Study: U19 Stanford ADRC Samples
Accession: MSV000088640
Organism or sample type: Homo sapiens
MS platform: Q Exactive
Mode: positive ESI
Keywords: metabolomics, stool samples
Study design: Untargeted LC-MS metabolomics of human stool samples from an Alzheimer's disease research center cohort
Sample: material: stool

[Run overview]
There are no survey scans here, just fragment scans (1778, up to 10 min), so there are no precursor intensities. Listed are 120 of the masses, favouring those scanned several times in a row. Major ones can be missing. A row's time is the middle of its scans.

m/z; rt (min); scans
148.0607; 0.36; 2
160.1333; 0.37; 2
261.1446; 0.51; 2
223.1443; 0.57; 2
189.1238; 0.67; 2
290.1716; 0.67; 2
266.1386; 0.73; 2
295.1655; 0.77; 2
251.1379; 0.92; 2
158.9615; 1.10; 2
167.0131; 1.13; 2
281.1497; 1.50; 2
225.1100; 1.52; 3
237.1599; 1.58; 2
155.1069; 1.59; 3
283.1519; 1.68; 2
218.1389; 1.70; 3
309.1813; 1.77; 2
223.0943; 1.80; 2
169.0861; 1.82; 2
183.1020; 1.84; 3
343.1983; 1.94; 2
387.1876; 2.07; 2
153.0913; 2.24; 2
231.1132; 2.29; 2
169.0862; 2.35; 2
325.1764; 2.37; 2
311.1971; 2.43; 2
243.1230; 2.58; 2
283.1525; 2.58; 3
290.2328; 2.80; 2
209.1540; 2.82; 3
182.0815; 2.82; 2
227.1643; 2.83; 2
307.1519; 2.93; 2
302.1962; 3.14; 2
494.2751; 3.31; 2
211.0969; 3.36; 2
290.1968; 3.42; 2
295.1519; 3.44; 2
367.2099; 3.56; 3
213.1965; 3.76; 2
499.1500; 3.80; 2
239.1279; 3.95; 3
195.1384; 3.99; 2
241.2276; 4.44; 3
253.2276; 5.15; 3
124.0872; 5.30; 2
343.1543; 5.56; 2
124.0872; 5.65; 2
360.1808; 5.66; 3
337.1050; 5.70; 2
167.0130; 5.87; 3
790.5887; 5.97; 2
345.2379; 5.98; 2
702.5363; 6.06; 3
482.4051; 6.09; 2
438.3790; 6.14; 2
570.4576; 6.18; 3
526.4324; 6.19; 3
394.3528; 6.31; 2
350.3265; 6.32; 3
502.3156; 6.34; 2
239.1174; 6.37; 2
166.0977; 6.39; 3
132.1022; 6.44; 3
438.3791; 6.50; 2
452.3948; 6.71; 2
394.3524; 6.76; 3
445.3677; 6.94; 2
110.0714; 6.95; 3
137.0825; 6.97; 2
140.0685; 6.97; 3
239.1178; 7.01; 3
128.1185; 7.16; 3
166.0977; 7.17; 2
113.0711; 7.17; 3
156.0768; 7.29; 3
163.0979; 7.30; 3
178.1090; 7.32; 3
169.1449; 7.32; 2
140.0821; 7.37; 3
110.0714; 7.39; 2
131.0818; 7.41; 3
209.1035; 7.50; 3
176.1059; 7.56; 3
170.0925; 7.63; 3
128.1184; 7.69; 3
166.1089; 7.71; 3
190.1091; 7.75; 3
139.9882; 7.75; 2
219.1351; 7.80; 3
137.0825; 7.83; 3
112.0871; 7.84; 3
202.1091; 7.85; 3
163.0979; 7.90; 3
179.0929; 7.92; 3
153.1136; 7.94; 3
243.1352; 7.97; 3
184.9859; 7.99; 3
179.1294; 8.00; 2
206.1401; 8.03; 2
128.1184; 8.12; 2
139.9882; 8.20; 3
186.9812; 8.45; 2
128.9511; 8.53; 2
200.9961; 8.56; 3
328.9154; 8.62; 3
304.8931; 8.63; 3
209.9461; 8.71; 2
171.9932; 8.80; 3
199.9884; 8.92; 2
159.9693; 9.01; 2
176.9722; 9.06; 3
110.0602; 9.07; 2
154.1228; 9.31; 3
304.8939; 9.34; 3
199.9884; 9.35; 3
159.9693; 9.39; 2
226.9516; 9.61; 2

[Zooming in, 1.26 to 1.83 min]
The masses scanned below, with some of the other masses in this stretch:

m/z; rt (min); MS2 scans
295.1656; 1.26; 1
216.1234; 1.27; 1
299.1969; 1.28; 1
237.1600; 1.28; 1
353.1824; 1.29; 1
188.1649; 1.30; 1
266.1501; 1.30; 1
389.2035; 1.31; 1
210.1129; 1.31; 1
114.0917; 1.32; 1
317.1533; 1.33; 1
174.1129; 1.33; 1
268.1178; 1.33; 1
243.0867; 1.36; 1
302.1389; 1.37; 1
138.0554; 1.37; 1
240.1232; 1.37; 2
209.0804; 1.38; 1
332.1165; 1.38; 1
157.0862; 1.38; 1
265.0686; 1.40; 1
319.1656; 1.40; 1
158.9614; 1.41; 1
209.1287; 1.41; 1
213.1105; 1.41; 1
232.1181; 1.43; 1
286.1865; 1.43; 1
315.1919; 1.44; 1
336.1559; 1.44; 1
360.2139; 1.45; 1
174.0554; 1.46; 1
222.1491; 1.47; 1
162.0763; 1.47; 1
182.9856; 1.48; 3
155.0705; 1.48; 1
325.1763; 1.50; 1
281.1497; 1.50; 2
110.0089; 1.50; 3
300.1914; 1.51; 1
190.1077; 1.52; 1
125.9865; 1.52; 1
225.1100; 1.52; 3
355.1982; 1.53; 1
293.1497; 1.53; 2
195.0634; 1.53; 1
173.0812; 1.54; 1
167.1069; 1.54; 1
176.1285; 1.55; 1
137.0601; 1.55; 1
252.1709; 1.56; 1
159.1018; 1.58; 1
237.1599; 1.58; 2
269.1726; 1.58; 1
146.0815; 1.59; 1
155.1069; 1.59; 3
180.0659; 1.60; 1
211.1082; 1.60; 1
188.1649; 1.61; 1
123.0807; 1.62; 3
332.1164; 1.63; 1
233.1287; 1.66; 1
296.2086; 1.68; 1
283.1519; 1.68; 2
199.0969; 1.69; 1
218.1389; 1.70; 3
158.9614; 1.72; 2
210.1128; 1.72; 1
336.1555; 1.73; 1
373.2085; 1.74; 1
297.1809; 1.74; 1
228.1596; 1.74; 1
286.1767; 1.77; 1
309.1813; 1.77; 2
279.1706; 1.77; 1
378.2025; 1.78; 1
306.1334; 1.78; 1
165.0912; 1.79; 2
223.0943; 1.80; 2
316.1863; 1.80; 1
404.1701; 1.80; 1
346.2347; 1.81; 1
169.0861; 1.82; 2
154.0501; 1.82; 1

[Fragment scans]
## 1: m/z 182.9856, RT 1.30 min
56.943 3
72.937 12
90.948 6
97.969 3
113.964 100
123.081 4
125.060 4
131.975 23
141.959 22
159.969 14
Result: Reads as inorganic or metal-containing ion. Estimated probability 0.80.

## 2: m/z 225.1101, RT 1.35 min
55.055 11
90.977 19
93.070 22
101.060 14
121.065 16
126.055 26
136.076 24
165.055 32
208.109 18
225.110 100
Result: C10H18NaO4+; most likely C10H18O4 as [M+Na]+. No structure assigned.

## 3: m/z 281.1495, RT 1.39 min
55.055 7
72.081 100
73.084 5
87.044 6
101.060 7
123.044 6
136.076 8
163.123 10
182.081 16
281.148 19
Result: C14H20N2O4, [M+H]+: Val-Tyr or an isomer (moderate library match). CC(C)C(N)C(=O)NC(Cc1ccc(O)cc1)C(=O)O. Class: Organic acids and derivatives > Carboxylic acids and derivatives.
Peaks: 55.055 C4H7+; 72.081 C4H10N+; 123.044 C7H7O2+; 136.076 C8H10NO+; 182.081 C9H12NO3+; 281.148 C14H21N2O4+ precursor

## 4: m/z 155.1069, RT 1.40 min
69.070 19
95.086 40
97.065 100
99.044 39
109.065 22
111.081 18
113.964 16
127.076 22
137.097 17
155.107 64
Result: The ion is C9H15O2+. Estimated probability 1.00.
Peaks: 69.070 C5H9+; 95.086 C7H11+; 97.065 C6H9O+; 99.044 C5H7O2+; 109.065 C7H9O+; 111.081 C7H11O+; 127.076 C7H11O2+; 137.097 C9H13O+; 155.107 C9H15O2+ precursor

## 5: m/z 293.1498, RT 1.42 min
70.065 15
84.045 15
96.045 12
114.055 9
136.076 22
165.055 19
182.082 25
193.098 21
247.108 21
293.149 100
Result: Best ion formula, uncertain: C15H21N2O4+. Estimated probability 0.79. Likely class: Carboxylic acids and derivatives. A better scan would help confirm this.
Peaks: 70.065 C4H8N+; 84.045 C4H6NO+; 96.045 C5H6NO+; 114.055 C5H8NO2+; 136.076 C8H10NO+; 165.055 C9H9O3+; 182.082 C9H12NO3+; 193.098 C10H13N2O2+; 247.108 C13H15N2O3+; 293.149 C15H21N2O4+ precursor

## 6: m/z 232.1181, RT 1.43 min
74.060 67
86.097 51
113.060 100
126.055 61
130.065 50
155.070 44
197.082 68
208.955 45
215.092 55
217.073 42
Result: The ion is C10H18NO5+. Estimated probability 0.91.
Peaks: 74.060 C3H8NO+; 86.097 C5H12N+; 113.060 C6H9O2+; 126.055 C6H8NO2+; 130.065 C9H8N+; 155.070 C8H11O3+; 197.082 C10H13O4+; 215.092 C10H15O5+
Structure candidates for C10H14O5 [M+NH4]+, most likely first: Acetomycin, CC(=O)OC1OC(=O)C(C)(C(C)=O)C1C 7%; (3-acetyl-3,4-dimethyl-5-oxooxolan-2-yl) acetate, CC(=O)OC1OC(=O)C(C)C1(C)C(C)=O 5%; other 88%

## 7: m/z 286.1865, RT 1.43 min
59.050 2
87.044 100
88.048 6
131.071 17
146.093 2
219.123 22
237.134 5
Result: C11H28NO7+; most likely C11H24O7 as [M+NH4]+. No structure assigned. Estimated probability 0.70.
Peaks: 87.044 C4H7O2+; 131.071 C6H11O3+; 219.123 C10H19O5+; 237.134 C10H21O6+
Structure candidates for C11H24O7 [M+NH4]+, most likely first: COC(O)COCCOCCOCCOCCO 15%; other 85%

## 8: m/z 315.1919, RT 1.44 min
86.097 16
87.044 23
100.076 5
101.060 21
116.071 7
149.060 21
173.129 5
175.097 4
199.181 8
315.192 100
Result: Best ion formula, uncertain: C15H27N2O5+. Estimated probability 0.53.
Peaks: 86.097 C5H12N+; 87.044 C4H7O2+; 100.076 C5H10NO+; 101.060 C5H9O2+; 116.071 C5H10NO2+; 149.060 C9H9O2+; 173.129 C8H17N2O2+; 175.097 C8H15O4+; 199.181 C11H23N2O+; 315.192 C15H27N2O5+ precursor

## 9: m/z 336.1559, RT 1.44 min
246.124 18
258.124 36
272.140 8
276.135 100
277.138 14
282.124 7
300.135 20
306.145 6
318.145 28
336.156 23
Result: C16H22N3O5+; most likely C16H21N3O5 as [M+H]+. No structure assigned. Estimated probability 0.95.
Peaks: 246.124 C13H16N3O2+; 258.124 C14H16N3O2+; 272.140 C15H18N3O2+; 276.135 C14H18N3O3+; 282.124 C16H16N3O2+; 300.135 C16H18N3O3+; 306.145 C15H20N3O4+; 318.145 C16H20N3O4+; 336.156 C16H22N3O5+ precursor

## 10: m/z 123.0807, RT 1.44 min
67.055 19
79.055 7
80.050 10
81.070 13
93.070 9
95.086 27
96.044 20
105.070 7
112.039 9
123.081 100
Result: The ion is C8H11O+. Estimated probability 0.99.
Peaks: 67.055 C5H7+; 79.055 C6H7+; 81.070 C6H9+; 93.070 C7H9+; 95.086 C7H11+; 105.070 C8H9+; 123.081 C8H11O+ precursor

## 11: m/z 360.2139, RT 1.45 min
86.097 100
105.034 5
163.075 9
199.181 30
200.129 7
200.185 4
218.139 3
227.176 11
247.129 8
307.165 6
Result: C16H30N3O6+; most likely C16H29N3O6 as [M+H]+. No structure assigned. Estimated probability 0.96.
Peaks: 86.097 C5H12N+; 105.034 C7H5O+; 163.075 C10H11O2+; 199.181 C11H23N2O+; 200.129 C10H18NO3+; 227.176 C12H23N2O2+; 247.129 C10H19N2O5+; 307.165 C16H23N2O4+
Structure candidates for C16H29N3O6 [M+H]+, most likely first: Ile-Ile-Asp, CCC(C)C(N)C(=O)NC(C(=O)NC(CC(=O)O)C(=O)O)C(C)CC 11%; Ile-Leu-Asp, CCC(C)C(N)C(=O)NC(CC(C)C)C(=O)NC(CC(=O)O)C(=O)O 9%; Leu-Ile-Asp, CCC(C)C(NC(=O)C(N)CC(C)C)C(=O)NC(CC(=O)O)C(=O)O 8%; Leu-Leu-Asp, CC(C)CC(N)C(=O)NC(CC(C)C)C(=O)NC(CC(=O)O)C(=O)O 6%; other 66%

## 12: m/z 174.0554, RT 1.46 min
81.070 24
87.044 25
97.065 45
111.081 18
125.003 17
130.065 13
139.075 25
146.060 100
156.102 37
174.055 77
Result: C10H8NO2+; most likely C10H7NO2 as [M+H]+. No structure assigned.

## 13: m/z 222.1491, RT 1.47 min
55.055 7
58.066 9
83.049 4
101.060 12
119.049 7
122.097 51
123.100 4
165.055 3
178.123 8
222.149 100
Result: The ion is C13H20NO2+. May be an in-source fragment. Estimated probability 0.93.
Peaks: 55.055 C4H7+; 58.066 C3H8N+; 83.049 C5H7O+; 101.060 C5H9O2+; 119.049 C8H7O+; 122.097 C8H12N+; 178.123 C11H16NO+; 222.149 C13H20NO2+ precursor

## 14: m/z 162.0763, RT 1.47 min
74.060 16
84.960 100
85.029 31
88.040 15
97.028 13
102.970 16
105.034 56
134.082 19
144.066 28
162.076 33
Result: The ion is C6H12NO4+.

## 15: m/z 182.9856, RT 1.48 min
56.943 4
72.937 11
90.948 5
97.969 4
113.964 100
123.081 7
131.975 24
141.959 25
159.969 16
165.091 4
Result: Reads as inorganic or metal-containing ion. Estimated probability 0.80.

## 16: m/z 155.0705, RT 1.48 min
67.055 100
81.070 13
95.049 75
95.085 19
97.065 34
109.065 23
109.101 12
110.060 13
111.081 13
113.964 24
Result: The ion is C8H11O3+. Estimated probability 1.00.
Peaks: 67.055 C5H7+; 81.070 C6H9+; 95.049 C6H7O+; 97.065 C6H9O+; 109.065 C7H9O+; 111.081 C7H11O+

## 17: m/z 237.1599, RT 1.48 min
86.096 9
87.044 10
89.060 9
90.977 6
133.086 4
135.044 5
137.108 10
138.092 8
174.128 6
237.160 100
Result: Best ion formula, uncertain: C13H21N2O2+. Estimated probability 0.84.
Peaks: 86.096 C5H12N+; 87.044 C4H7O2+; 135.044 C8H7O2+; 137.108 C8H13N2+; 138.092 C8H12NO+; 174.128 C12H16N+; 237.160 C13H21N2O2+ precursor
Structure candidates for C13H20N2O2 [M+H]+, most likely first: 4-[[3-(ethylamino)propylamino]methyl]benzoic acid, CCNCCCNCc1ccc(C(=O)O)cc1 13%; 4-[[3-(dimethylamino)propylamino]methyl]benzoic acid, CN(C)CCCNCc1ccc(C(=O)O)cc1 10%; other 77%

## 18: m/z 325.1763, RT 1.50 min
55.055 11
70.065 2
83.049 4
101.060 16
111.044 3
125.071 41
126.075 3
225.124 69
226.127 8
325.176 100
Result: Best ion formula, uncertain: C16H25N2O5+. A better scan would help confirm this. Estimated probability 0.74.
Peaks: 55.055 C4H7+; 83.049 C5H7O+; 101.060 C5H9O2+; 111.044 C6H7O2+; 125.071 C6H9N2O+; 225.124 C11H17N2O3+; 325.176 C16H25N2O5+ precursor

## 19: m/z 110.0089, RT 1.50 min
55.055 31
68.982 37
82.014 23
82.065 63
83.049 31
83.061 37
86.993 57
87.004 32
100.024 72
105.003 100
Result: Likely magnesium adduct ion: MgC3H4NO2+. Estimated probability 0.79.

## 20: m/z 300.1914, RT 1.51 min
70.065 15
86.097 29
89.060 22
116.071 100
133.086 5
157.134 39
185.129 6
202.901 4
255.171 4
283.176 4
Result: C14H26N3O4+; most likely C14H25N3O4 as [M+H]+. No structure assigned. Estimated probability 0.98. Likely class: Carboxylic acids and derivatives.
Peaks: 70.065 C4H8N+; 86.097 C5H12N+; 116.071 C5H10NO2+; 157.134 C8H17N2O+; 185.129 C9H17N2O2+; 255.171 C13H23N2O3+
Structure candidates for C14H25N3O4 [M+H]+, most likely first: Ala-Ile-Pro, CCC(C)C(NC(=O)C(C)N)C(=O)N1CCCC1C(=O)O 7%; Leu-Ala-Pro, CC(C)CC(N)C(=O)NC(C)C(=O)N1CCCC1C(=O)O 7%; Ala-Leu-Pro, CC(C)CC(NC(=O)C(C)N)C(=O)N1CCCC1C(=O)O 3%; Ile-Ala-Pro, CCC(C)C(N)C(=O)NC(C)C(=O)N1CCCC1C(=O)O 3%; other 80%

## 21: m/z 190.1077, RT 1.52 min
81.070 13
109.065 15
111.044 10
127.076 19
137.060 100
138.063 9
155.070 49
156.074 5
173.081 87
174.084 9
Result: The ion is C8H16NO4+. Estimated probability 1.00.
Peaks: 81.070 C6H9+; 109.065 C7H9O+; 111.044 C6H7O2+; 127.076 C7H11O2+; 137.060 C8H9O2+; 155.070 C8H11O3+; 173.081 C8H13O4+

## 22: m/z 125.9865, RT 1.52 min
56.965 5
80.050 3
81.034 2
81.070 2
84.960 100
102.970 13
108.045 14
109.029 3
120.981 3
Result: Likely calcium adduct ion: CaC3H4NO2+. Estimated probability 0.65.

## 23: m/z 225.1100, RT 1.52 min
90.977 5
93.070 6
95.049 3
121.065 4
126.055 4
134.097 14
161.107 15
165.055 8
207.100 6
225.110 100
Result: Losses from the precursor: H2O to 207.100. Small ions: 161.107 C10H13N2+, 134.097 C9H12N+.

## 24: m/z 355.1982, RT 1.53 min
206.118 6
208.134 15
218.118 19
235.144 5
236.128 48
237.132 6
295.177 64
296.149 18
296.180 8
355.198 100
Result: Losses from the precursor: C2H4O2 to 295.177. Candidate ion formulas, none certain: C16H27N4O5+, score 0.24.

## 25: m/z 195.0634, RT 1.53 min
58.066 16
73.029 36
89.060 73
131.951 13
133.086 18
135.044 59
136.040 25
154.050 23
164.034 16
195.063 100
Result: The ion is C8H12NaO4+. Another ion of the same compound would help confirm this. Estimated probability 0.97.
Peaks: 73.029 C3H5O2+; 89.060 C4H9O2+; 135.044 C8H7O2+; 195.063 C8H12NaO4+ precursor

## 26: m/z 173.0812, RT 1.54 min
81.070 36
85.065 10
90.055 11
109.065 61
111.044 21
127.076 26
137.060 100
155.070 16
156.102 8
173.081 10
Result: The ion is C8H13O4+. Estimated probability 1.00.
Peaks: 81.070 C6H9+; 85.065 C5H9O+; 109.065 C7H9O+; 111.044 C6H7O2+; 127.076 C7H11O2+; 137.060 C8H9O2+; 155.070 C8H11O3+; 173.081 C8H13O4+ precursor

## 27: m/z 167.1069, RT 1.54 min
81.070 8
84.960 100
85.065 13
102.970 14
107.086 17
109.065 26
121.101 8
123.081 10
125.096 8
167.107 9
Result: C10H15O2+; most likely C10H14O2 as [M+H]+. No structure assigned. Much of the strong signal is not assigned to this ion.

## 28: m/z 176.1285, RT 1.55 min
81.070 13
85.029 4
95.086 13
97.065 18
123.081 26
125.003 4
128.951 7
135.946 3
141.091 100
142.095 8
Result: C8H18NO3+; most likely C8H14O3 as [M+NH4]+. No structure assigned. Estimated probability 0.95.
Peaks: 81.070 C6H9+; 85.029 C4H5O2+; 95.086 C7H11+; 97.065 C6H9O+; 123.081 C8H11O+; 141.091 C8H13O2+
Structure candidates for C8H14O3 [M+NH4]+, most likely first: 5-ethyl-5-[(1R)-1-hydroxyethyl]oxolan-2-one, CCC1(C(C)O)CCC(=O)O1 5%; 4-ethyl-5-oxohexanoic acid, CCC(CCC(=O)O)C(C)=O 5%; 6-(1-hydroxyethyl)-5-methyloxan-2-one, CC(O)C1OC(=O)CCC1C 4%; other 86%

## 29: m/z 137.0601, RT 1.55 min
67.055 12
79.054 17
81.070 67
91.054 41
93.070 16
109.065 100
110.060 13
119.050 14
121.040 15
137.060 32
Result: The ion is C8H9O2+. Estimated probability 1.00.
Peaks: 67.055 C5H7+; 79.054 C6H7+; 81.070 C6H9+; 91.054 C7H7+; 93.070 C7H9+; 109.065 C7H9O+; 119.050 C8H7O+; 137.060 C8H9O2+ precursor

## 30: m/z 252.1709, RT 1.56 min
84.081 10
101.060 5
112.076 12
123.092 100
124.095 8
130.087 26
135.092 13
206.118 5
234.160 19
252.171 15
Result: The ion is C13H22N3O2+. Estimated probability 0.90.
Peaks: 84.081 C5H10N+; 101.060 C5H9O2+; 112.076 C6H10NO+; 123.092 C7H11N2+; 130.087 C6H12NO2+; 135.092 C8H11N2+; 206.118 C12H16NO2+; 234.160 C13H20N3O+; 252.171 C13H22N3O2+ precursor

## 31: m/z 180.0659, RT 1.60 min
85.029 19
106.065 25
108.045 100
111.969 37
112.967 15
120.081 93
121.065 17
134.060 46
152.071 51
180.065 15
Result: The ion is C9H10NO3+. Estimated probability 0.98.
Peaks: 85.029 C4H5O2+; 106.065 C7H8N+; 108.045 C6H6NO+; 121.065 C8H9O+; 134.060 C8H8NO+; 152.071 C8H10NO2+; 180.065 C9H10NO3+ precursor
Structure candidates, most likely first: 2-[2-formyl-5-(hydroxymethyl)pyrrol-1-yl]propanoic acid, CC(C(=O)O)n1c(C=O)ccc1CO as [M+H-H2O]+ (in silico) 9%; CC1C(=O)OCc2ccc(C=O)n21 as [M+H]+ 8%; other 83%

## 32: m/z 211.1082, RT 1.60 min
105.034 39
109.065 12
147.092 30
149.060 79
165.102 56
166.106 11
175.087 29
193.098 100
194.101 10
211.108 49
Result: The ion is C10H15N2O3+. Estimated probability 0.99.
Peaks: 105.034 C7H5O+; 109.065 C7H9O+; 147.092 C9H11N2+; 149.060 C9H9O2+; 165.102 C9H13N2O+; 175.087 C10H11N2O+; 193.098 C10H13N2O2+; 211.108 C10H15N2O3+ precursor

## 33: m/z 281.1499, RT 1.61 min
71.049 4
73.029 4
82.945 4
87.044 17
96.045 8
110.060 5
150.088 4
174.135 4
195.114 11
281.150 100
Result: Best ion formula, uncertain: C14H21N2O4+. A better scan would help confirm this. Estimated probability 0.80.
Peaks: 71.049 C4H7O+; 73.029 C3H5O2+; 87.044 C4H7O2+; 96.045 C5H6NO+; 110.060 C6H8NO+; 195.114 C10H15N2O2+; 281.150 C14H21N2O4+ precursor

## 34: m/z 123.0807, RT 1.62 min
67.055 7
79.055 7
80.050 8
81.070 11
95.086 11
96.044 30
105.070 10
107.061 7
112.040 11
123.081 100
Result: The ion is C8H11O+.

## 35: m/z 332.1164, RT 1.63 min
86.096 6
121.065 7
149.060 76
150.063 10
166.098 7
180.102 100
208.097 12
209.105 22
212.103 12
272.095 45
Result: Losses from the precursor: C2H4O2 to 272.095. Small ions: 166.098 C8H12N3O+, 121.065 C8H9O+, 86.096 C5H12N+. Candidate ion formulas, none certain: C16H19N3O3P+, score 0.11.

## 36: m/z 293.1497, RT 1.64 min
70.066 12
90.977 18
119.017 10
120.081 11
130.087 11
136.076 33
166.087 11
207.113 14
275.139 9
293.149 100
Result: C15H21N2O4+; most likely C15H20N2O4 as [M+H]+. No structure assigned. Estimated probability 0.80.
Peaks: 70.066 C4H8N+; 120.081 C8H10N+; 130.087 C6H12NO2+; 136.076 C8H10NO+; 166.087 C9H12NO2+; 207.113 C11H15N2O2+; 275.139 C15H19N2O3+; 293.149 C15H21N2O4+ precursor
Structure candidates for C15H20N2O4 [M+H]+, most likely first: COC(=O)C1CCCN1C(=O)C(N)Cc1ccc(O)cc1 (in silico) 7%; NC(Cc1ccc(O)cc1)C(=O)N1CCCC1CC(=O)O 3%; other 90%

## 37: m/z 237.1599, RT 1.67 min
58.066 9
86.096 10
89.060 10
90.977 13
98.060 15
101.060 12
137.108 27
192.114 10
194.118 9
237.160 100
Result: Best ion formula, uncertain: C13H21N2O2+. Estimated probability 0.81.
Peaks: 58.066 C3H8N+; 86.096 C5H12N+; 98.060 C5H8NO+; 101.060 C5H9O2+; 137.108 C8H13N2+; 194.118 C11H16NO2+; 237.160 C13H21N2O2+ precursor

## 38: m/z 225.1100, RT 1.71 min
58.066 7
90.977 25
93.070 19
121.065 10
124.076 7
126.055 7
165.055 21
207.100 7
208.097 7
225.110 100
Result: C10H18NaO4+; most likely C10H18O4 as [M+Na]+. No structure assigned.

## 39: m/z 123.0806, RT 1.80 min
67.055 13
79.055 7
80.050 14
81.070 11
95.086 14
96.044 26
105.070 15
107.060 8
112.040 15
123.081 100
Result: C8H11O+; most likely C8H10O as [M+H]+. No structure assigned.

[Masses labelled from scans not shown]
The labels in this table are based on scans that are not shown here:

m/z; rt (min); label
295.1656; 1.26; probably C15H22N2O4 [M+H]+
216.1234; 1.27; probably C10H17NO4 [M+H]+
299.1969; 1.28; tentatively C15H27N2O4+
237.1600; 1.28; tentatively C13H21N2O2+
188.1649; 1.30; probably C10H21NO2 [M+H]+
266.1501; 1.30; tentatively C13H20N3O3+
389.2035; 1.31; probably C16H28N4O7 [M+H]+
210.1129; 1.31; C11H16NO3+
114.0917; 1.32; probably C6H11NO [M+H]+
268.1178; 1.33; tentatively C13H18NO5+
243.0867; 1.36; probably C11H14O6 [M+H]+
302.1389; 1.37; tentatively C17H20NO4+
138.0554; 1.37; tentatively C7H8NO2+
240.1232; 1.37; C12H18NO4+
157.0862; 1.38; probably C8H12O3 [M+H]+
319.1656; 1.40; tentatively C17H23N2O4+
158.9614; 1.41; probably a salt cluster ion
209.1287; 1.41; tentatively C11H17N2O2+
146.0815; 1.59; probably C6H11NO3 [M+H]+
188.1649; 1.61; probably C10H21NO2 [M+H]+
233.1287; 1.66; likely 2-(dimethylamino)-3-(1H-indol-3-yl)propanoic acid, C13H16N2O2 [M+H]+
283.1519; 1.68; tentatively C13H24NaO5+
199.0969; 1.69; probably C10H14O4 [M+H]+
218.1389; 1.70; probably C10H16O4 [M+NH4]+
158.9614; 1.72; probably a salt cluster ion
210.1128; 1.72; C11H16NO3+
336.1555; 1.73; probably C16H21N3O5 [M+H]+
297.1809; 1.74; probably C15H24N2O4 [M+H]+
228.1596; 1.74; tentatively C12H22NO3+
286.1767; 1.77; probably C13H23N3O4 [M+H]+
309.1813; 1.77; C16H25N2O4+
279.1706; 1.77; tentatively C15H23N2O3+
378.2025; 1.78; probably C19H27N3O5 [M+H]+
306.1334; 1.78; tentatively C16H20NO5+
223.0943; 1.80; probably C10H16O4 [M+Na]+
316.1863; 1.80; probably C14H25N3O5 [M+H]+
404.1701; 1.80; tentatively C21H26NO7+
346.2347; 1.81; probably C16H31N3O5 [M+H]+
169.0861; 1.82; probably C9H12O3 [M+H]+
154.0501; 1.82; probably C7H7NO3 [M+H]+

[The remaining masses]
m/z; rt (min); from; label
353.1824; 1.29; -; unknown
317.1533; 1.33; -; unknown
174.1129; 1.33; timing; probably [M+NH4]+ of the molecule that gives 157.0862 (C8H12O3)
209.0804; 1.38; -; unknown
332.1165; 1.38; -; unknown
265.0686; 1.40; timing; probably [M+Na]+ of the molecule that gives 243.0867 (C11H14O6)
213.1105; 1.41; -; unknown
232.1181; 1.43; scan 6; C10H18NO5+
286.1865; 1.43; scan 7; probably C11H24O7 [M+NH4]+
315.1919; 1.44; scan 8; tentatively C15H27N2O5+
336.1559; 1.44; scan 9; probably C16H21N3O5 [M+H]+
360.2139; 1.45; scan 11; probably C16H29N3O6 [M+H]+
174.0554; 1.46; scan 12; probably C10H7NO2 [M+H]+
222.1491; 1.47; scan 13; C13H20NO2+
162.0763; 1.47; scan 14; probably C6H12NO4+
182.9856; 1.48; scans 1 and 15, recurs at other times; probably an inorganic or metal-containing ion (perhaps background, or a peak's tail)
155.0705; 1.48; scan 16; C8H11O3+
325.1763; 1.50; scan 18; tentatively C16H25N2O5+
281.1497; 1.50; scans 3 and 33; tentatively Val-Tyr or an isomer, C14H20N2O4 [M+H]+
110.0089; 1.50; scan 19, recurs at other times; probably a magnesium adduct ion (perhaps background, or a peak's tail)
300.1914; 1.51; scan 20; probably C14H25N3O4 [M+H]+
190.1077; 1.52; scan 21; C8H16NO4+
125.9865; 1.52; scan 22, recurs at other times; probably a calcium adduct ion (perhaps background, or a peak's tail)
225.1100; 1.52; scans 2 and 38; probably C10H18O4 [M+Na]+
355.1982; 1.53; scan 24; unknown
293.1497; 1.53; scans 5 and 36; probably C15H20N2O4 [M+H]+
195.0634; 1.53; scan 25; probably C8H12NaO4+
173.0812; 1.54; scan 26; C8H13O4+
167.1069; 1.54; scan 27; probably C10H14O2 [M+H]+ (the spectrum may be mixed)
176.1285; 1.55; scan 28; probably C8H14O3 [M+NH4]+
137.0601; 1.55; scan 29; C8H9O2+
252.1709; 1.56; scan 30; C13H22N3O2+
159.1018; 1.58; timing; probably [M+H]+ of the molecule that gives 176.1285 (C8H14O3)
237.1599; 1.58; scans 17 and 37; tentatively C13H21N2O2+
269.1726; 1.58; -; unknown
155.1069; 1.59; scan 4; C9H15O2+
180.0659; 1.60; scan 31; C9H10NO3+
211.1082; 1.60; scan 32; C10H15N2O3+
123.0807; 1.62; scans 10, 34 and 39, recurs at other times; probably C8H10O [M+H]+ (perhaps background, or a peak's tail)
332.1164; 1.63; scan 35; unknown
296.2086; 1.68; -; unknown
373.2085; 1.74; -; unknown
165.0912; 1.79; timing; probably [M+H-2H2O]+ of the molecule that gives 218.1389 (C10H16O4)

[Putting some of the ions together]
- At 1.36 min, 2 masses probably come from one molecule, C11H14O6: 243.0867 [M+H]+ and 265.0686 [M+Na]+.
- At 1.38 min, 2 masses probably come from one molecule, C8H12O3: 157.0862 [M+H]+ and 174.1129 [M+NH4]+.
- At 1.55 min, 2 masses probably come from one molecule, C8H14O3: 176.1285 [M+NH4]+ and 159.1018 [M+H]+.
- At 1.70 min, 2 masses probably come from one molecule, C10H16O4: 218.1389 [M+NH4]+ and 165.0912 [M+H-2H2O]+.